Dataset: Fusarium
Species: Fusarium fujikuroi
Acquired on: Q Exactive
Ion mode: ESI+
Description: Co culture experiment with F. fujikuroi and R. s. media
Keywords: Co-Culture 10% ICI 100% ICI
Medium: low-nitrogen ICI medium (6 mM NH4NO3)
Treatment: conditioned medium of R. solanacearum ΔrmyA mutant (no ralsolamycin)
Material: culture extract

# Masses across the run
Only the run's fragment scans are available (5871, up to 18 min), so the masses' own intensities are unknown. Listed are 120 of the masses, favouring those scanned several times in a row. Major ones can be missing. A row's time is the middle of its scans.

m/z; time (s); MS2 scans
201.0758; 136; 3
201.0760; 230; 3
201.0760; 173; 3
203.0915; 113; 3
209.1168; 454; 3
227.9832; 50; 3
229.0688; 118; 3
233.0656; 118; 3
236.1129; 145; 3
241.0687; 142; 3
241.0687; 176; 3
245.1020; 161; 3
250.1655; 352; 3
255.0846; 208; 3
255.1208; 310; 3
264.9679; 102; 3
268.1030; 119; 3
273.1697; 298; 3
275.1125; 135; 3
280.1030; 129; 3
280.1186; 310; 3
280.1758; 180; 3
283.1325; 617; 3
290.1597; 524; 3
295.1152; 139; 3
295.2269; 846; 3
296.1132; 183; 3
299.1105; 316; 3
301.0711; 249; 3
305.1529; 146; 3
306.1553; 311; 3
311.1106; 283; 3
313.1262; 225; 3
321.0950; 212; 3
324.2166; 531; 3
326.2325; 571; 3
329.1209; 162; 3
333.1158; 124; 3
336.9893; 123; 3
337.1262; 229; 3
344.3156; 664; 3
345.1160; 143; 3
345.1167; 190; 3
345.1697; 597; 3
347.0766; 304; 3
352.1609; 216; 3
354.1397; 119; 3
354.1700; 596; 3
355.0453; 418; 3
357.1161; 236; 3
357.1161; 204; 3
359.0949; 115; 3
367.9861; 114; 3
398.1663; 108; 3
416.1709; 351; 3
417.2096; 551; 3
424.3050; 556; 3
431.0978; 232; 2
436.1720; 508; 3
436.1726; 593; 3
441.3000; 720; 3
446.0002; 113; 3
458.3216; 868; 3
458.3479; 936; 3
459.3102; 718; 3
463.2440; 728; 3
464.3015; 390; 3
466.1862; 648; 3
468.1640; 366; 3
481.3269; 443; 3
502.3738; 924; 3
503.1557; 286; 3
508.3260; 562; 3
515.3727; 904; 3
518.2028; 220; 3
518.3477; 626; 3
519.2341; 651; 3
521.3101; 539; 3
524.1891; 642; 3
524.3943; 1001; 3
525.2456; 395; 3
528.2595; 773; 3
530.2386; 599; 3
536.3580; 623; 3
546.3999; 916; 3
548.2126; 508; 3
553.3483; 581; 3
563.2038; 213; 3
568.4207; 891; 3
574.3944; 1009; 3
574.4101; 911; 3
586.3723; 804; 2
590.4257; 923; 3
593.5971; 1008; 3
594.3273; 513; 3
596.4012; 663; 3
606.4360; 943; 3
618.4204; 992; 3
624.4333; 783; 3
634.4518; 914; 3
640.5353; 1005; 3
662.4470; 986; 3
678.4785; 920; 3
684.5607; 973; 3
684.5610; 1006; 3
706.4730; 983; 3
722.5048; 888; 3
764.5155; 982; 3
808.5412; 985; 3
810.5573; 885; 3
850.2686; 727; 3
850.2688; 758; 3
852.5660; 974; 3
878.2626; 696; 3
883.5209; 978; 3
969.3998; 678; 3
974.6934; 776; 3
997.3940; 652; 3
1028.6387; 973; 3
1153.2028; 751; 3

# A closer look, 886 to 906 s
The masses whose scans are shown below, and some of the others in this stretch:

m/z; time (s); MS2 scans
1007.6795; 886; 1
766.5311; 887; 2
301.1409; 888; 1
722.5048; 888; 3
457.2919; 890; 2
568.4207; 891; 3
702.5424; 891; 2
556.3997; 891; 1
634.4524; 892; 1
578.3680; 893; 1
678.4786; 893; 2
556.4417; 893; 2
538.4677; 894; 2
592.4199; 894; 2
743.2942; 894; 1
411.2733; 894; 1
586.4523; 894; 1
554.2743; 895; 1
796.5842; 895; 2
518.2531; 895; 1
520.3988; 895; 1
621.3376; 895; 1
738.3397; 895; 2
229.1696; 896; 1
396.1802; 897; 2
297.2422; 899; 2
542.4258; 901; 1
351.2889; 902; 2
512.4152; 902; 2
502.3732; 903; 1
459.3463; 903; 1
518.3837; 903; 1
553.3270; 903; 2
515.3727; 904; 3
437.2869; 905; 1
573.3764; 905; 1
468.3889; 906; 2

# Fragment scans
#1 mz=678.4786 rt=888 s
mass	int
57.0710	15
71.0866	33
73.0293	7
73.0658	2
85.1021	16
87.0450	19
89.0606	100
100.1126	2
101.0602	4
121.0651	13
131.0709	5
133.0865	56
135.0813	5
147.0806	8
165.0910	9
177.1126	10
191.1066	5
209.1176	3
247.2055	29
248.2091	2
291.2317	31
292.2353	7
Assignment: Ion C35H68NO11+, likely [M+NH4]+ of C35H64O11; structure open. Class: Phenol ethers.
Structure candidates for C35H64O11 [M+NH4]+, most likely first:
  CCCCCCCCCc1ccc(OCCOCCOCCOCCOCCOCCOCCOCCOCCOCCO)cc1, p=0.29
  CCCCCCC(C)(C)c1ccc(OCCOCCOCCOCCOCCOCCOCCOCCOCCOCCO)cc1, p=0.14
  CC(C)C(C)CC(C)(C)c1ccc(OCCOCCOCCOCCOCCOCCOCCOCCOCCOCCO)cc1, p=0.06
  CC(C)CCCCCCc1ccc(OCCOCCOCCOCCOCCOCCOCCOCCOCCOCCO)cc1, p=0.03
  other, p=0.48
Assigned peaks:
  57.0710 C4H9+
  71.0866 C5H11+
  73.0293 C3H5O2+
  85.1021 C6H13+
  87.0450 C4H7O2+
  89.0606 C4H9O2+
  101.0602 C5H9O2+
  121.0651 C8H9O+
  131.0709 C6H11O3+
  133.0865 C6H13O3+
  135.0813 C9H11O+
  147.0806 C10H11O+
  165.0910 C10H13O2+
  177.1126 C8H17O4+
  191.1066 C12H15O2+
  247.2055 C17H27O+
  291.2317 C19H31O2+

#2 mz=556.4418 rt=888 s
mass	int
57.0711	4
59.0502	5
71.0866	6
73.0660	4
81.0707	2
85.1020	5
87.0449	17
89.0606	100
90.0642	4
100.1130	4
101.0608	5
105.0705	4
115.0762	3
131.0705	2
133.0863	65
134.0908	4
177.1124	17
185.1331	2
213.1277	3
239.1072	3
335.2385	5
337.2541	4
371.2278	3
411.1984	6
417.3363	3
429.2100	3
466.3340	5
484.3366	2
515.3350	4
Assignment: [M+NH4]+ of C28H58O9; a weak lead is Octaethylene glycol monododecyl ether, CCCCCCCCCCCCOCCOCCOCCOCCOCCOCCOCCOCCO or something close to it. Class: Organooxygen compounds.
Assigned peaks:
  59.0502 C3H7O+
  71.0866 C5H11+
  85.1020 C6H13+
  87.0449 C4H7O2+
  89.0606 C4H9O2+
  101.0608 C5H9O2+
  105.0705 C8H9+
  133.0863 C6H13O3+
  177.1124 C8H17O4+

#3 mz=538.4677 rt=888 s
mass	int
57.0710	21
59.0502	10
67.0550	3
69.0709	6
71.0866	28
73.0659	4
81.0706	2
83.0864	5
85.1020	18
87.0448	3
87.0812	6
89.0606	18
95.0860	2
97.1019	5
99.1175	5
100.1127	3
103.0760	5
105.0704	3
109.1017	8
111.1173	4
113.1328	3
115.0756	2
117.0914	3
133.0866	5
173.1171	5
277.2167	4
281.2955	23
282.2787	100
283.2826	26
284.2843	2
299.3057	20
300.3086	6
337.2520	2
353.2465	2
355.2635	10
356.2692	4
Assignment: The ion is C29H64NO7+. This scan alone may not settle the call.

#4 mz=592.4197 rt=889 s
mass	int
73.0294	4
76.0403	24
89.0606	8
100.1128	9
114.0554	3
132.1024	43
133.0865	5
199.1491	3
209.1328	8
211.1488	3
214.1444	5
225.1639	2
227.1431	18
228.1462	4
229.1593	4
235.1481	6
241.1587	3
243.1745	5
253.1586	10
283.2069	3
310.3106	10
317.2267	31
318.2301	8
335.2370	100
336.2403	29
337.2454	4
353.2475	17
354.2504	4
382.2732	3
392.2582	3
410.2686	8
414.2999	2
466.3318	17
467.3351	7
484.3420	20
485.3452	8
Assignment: Ion C34H58NO7+, likely [M+H]+ of C34H57NO7; structure open. Class: Steroids and steroid derivatives.
Assigned peaks:
  76.0403 C2H6NO2+
  100.1128 C6H14N+
  132.1024 C6H14NO2+
  209.1328 C16H17+
  214.1444 C11H20NO3+
  227.1431 C16H19O+
  229.1593 C16H21O+
  235.1481 C18H19+
  243.1745 C17H23O+
  253.1586 C18H21O+
  310.3106 C20H40NO+
  317.2267 C24H29+
  466.3318 C27H46O6+•
  484.3420 C27H48O7+•

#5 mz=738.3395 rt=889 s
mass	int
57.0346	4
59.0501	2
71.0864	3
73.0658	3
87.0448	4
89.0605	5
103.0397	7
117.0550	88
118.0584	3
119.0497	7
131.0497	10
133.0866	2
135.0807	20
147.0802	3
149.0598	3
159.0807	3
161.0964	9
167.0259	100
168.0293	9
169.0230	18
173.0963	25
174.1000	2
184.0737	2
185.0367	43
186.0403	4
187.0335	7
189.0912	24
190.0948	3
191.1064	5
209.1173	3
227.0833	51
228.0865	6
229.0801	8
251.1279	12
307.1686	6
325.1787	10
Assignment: By mass alone: 117.0550 C5H9O3+, 103.0397 C4H7O3+. No formula scored well. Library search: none.

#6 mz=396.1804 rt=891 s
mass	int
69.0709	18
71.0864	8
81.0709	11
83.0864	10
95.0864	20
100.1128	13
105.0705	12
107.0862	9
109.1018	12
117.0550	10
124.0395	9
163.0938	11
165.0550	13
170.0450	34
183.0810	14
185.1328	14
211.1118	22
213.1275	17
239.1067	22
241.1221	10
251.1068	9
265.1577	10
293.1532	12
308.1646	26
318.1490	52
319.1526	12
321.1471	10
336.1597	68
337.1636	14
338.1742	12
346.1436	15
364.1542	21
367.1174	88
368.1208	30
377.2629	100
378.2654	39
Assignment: Best ion formula, uncertain: C23H26NO5+. The call may need more than this one scan.
Assigned peaks:
  69.0709 C5H9+
  71.0864 C5H11+
  81.0709 C6H9+
  83.0864 C6H11+
  95.0864 C7H11+
  100.1128 C6H14N+
  105.0705 C8H9+
  107.0862 C8H11+
  109.1018 C8H13+
  117.0550 C5H9O3+
  124.0395 C6H6NO2+
  165.0550 C9H9O3+
  170.0450 C7H8NO4+
  183.0810 C13H11O+
  185.1328 C14H17+
  211.1118 C15H15O+
  213.1275 C15H17O+
  239.1067 C16H15O2+
  241.1221 C16H17O2+
  251.1068 C17H15O2+
  308.1646 C20H22NO2+ (C3H4O3 lost)
  318.1490 C21H20NO2+ (C2H6O3 lost)
  336.1597 C21H22NO3+ (C2H4O2 lost)
  346.1436 C22H20NO3+
  364.1542 C22H22NO4+ (CH4O lost)

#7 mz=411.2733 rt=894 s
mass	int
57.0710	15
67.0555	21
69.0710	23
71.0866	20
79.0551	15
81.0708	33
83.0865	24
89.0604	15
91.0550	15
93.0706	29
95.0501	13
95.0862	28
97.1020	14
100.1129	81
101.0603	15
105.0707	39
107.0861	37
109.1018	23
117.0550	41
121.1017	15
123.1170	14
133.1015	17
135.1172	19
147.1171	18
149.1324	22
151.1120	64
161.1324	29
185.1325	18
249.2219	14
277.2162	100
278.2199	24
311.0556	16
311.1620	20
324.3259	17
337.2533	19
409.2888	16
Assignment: Best ion formula, uncertain: C23H39O6+.
Assigned peaks:
  57.0710 C4H9+
  67.0555 C5H7+
  69.0710 C5H9+
  71.0866 C5H11+
  79.0551 C6H7+
  81.0708 C6H9+
  83.0865 C6H11+
  91.0550 C7H7+
  93.0706 C7H9+
  95.0501 C6H7O+
  95.0862 C7H11+
  97.1020 C7H13+
  101.0603 C5H9O2+
  105.0707 C8H9+
  107.0861 C8H11+
  109.1018 C8H13+
  117.0550 C5H9O3+
  121.1017 C9H13+
  123.1170 C9H15+
  133.1015 C10H13+
  135.1172 C10H15+
  147.1171 C11H15+
  149.1324 C11H17+
  151.1120 C10H15O+
  161.1324 C12H17+
  185.1325 C14H17+
  249.2219 C17H29O+
  277.2162 C18H29O2+

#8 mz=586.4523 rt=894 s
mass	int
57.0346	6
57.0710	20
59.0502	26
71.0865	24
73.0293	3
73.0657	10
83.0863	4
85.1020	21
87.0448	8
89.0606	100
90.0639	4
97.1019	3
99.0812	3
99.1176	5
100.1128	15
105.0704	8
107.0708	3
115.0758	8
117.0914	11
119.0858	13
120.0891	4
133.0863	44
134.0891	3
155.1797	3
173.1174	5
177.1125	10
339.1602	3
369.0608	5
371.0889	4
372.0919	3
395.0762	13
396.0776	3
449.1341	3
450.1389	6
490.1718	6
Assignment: The ion is C29H64NO10+. Class: Organooxygen compounds.
Assigned peaks:
  57.0346 C3H5O+
  57.0710 C4H9+
  59.0502 C3H7O+
  71.0865 C5H11+
  73.0657 C4H9O+
  85.1020 C6H13+
  87.0448 C4H7O2+
  89.0606 C4H9O2+
  99.1176 C7H15+
  105.0704 C8H9+
  115.0758 C6H11O2+
  117.0914 C6H13O2+
  119.0858 C9H11+
  133.0863 C6H13O3+
  173.1174 C9H17O3+
  177.1125 C8H17O4+

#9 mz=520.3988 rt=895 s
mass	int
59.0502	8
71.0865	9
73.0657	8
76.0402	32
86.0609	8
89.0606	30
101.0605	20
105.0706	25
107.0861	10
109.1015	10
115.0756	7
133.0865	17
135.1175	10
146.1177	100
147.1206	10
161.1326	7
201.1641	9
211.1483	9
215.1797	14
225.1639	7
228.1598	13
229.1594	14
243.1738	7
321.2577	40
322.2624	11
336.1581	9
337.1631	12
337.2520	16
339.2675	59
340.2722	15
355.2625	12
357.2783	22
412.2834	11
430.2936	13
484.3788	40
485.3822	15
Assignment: Ion C31H54NO5+, likely [M+H]+ of C31H53NO5; structure open. Class: Steroids and steroid derivatives.
Assigned peaks:
  59.0502 C3H7O+
  71.0865 C5H11+
  73.0657 C4H9O+
  76.0402 C2H6NO2+
  86.0609 C4H8NO+
  101.0605 C5H9O2+
  105.0706 C8H9+
  107.0861 C8H11+
  109.1015 C8H13+
  115.0756 C6H11O2+
  135.1175 C10H15+
  146.1177 C7H16NO2+
  161.1326 C12H17+
  201.1641 C15H21+
  211.1483 C16H19+
  215.1797 C16H23+
  225.1639 C17H21+
  228.1598 C12H22NO3+
  229.1594 C16H21O+
  484.3788 C31H50NO3+ (2 H2O lost)

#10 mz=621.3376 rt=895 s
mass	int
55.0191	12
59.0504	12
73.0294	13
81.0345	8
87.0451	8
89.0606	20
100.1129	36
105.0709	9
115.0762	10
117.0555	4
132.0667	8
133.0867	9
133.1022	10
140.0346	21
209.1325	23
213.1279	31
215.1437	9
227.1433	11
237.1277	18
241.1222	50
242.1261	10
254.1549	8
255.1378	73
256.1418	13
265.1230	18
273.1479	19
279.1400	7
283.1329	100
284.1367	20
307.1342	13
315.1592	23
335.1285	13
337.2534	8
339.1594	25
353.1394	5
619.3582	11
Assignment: By mass alone: 140.0346 C6H6NO3+, 133.1022 C10H13+, 133.0867 C6H13O3+, 132.0667 C5H10NO3+, 115.0762 C6H11O2+, 105.0709 C8H9+, 100.1129 C6H14N+, 89.0606 C4H9O2+, 87.0451 C4H7O2+, 81.0345 C5H5O+. Commonly read as 89.0606 (polyethylene glycol unit), though other structures fit. Candidate ion formulas, none certain: C32H49N2O10+, score 0.22. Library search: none.

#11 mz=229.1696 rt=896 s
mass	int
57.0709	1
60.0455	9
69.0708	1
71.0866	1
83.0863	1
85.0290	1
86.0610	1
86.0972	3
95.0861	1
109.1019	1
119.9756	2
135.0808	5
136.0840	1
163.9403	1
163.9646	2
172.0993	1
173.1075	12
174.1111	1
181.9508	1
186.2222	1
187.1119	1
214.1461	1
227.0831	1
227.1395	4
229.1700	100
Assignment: Best ion formula, uncertain: C15H21N2+.

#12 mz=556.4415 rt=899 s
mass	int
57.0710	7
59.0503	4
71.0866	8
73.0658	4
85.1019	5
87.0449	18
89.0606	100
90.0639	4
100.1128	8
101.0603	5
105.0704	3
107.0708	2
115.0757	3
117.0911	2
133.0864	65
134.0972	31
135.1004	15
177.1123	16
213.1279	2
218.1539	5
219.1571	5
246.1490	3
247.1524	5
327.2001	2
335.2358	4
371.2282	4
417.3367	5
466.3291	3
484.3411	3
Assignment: The ion is C28H62NO9+. Class: Organooxygen compounds.
Assigned peaks:
  57.0710 C4H9+
  59.0503 C3H7O+
  71.0866 C5H11+
  73.0658 C4H9O+
  85.1019 C6H13+
  87.0449 C4H7O2+
  89.0606 C4H9O2+
  101.0603 C5H9O2+
  133.0864 C6H13O3+
  177.1123 C8H17O4+
  218.1539 C14H20NO+

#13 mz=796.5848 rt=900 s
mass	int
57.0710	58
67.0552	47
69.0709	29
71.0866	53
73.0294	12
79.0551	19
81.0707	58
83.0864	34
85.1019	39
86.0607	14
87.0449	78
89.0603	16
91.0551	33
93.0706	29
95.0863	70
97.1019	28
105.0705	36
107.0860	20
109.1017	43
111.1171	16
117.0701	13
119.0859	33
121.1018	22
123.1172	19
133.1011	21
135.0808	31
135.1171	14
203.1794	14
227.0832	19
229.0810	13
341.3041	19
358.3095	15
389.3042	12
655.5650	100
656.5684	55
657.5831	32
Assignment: phosphatidylethanolamine; PE 40:4; C45H82NO8P; [M+H]+. Sum composition; the individual chains are not resolved.
Assigned peaks:
  57.0710 C4H9+
  67.0552 C5H7+
  69.0709 C5H9+
  71.0866 C5H11+
  73.0294 C3H5O2+
  79.0551 C6H7+
  81.0707 C6H9+
  83.0864 C6H11+
  85.1019 C6H13+
  86.0607 C4H8NO+
  87.0449 C4H7O2+
  91.0551 C7H7+
  93.0706 C7H9+
  95.0863 C7H11+
  97.1019 C7H13+
  105.0705 C8H9+
  107.0860 C8H11+
  109.1017 C8H13+
  111.1171 C8H15+
  117.0701 C9H9+
  119.0859 C9H11+
  121.1018 C9H13+
  123.1172 C9H15+
  133.1011 C10H13+
  135.0808 C9H11O+
  135.1171 C10H15+
  203.1794 C15H23+
  227.0832 C11H16O3P+
  657.5831 C43H77O4+

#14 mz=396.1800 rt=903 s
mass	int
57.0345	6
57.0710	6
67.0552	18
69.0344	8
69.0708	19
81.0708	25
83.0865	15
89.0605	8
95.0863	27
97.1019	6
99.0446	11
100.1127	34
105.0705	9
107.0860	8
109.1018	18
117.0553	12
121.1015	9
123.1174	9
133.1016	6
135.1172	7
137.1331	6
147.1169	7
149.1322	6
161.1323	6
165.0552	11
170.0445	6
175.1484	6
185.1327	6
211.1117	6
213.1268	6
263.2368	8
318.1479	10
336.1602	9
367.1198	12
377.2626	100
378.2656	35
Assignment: Best ion formula, uncertain: C23H26NO5+.
Assigned peaks:
  57.0345 C3H5O+
  57.0710 C4H9+
  67.0552 C5H7+
  69.0344 C4H5O+
  69.0708 C5H9+
  81.0708 C6H9+
  83.0865 C6H11+
  95.0863 C7H11+
  97.1019 C7H13+
  99.0446 C5H7O2+
  100.1127 C6H14N+
  105.0705 C8H9+
  107.0860 C8H11+
  109.1018 C8H13+
  117.0553 C5H9O3+
  121.1015 C9H13+
  123.1174 C9H15+
  133.1016 C10H13+
  135.1172 C10H15+
  137.1331 C10H17+
  147.1169 C11H15+
  149.1322 C11H17+
  161.1323 C12H17+
  165.0552 C9H9O3+
  170.0445 C7H8NO4+
  175.1484 C13H19+
  185.1327 C14H17+
  211.1117 C15H15O+
  336.1602 C21H22NO3+ (C2H4O2 lost)

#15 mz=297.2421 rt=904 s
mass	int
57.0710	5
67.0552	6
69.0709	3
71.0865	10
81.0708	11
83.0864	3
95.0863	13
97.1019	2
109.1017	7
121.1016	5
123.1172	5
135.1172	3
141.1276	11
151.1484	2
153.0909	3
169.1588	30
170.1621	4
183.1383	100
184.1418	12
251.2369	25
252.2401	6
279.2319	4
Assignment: The ion is C18H33O3+.
Assigned peaks:
  57.0710 C4H9+
  67.0552 C5H7+
  71.0865 C5H11+
  81.0708 C6H9+
  95.0863 C7H11+
  109.1017 C8H13+
  121.1016 C9H13+
  123.1172 C9H15+
  141.1276 C9H17O+
  169.1588 C11H21O+
  183.1383 C11H19O2+
  251.2369 C17H31O+ (CH2O2 lost)

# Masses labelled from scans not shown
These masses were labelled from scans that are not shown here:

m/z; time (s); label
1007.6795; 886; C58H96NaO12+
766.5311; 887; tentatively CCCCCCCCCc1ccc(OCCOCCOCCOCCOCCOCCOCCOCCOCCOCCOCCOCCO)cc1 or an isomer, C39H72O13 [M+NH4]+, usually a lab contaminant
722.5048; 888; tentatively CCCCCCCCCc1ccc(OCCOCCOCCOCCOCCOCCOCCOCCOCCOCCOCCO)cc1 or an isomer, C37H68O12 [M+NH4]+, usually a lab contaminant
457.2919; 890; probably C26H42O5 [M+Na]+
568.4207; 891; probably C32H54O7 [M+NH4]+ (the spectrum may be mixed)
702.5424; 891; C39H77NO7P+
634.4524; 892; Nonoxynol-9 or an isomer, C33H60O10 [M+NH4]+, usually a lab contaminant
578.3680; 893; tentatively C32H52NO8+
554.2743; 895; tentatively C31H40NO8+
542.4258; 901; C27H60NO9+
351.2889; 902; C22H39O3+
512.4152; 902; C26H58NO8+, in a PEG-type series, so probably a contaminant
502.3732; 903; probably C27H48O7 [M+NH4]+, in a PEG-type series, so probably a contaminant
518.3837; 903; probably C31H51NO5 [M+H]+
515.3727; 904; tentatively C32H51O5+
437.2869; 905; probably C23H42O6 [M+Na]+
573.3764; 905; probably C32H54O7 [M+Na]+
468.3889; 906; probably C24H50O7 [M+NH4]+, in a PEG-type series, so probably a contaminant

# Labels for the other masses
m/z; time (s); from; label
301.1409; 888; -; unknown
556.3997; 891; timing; probably [M+H-2H2O]+ of the molecule that gives 592.4199 (C34H57NO7)
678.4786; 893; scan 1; probably C35H64O11 [M+NH4]+, in a PEG-type series, so probably a contaminant
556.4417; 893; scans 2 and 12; tentatively Octaethylene glycol monododecyl ether or an isomer, C28H58O9 [M+NH4]+, usually a lab contaminant
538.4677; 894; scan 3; probably C29H64NO7+
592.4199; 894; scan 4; probably C34H57NO7 [M+H]+
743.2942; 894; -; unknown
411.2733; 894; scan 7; tentatively C23H39O6+
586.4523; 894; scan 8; C29H64NO10+
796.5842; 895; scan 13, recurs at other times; PE 40:4, C45H82NO8P [M+H]+ (perhaps background, or a peak's tail)
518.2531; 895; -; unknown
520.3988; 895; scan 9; probably C31H53NO5 [M+H]+
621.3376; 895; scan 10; unknown
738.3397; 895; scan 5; unknown
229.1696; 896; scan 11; tentatively C15H21N2+
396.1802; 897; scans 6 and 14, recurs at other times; tentatively C23H26NO5+ (perhaps background, or a peak's tail)
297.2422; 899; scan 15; C18H33O3+
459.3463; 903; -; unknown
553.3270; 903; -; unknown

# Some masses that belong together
- At 894 s, 2 masses probably come from one molecule, C34H57NO7: 592.4199 [M+H]+ and 556.3997 [M+H-2H2O]+.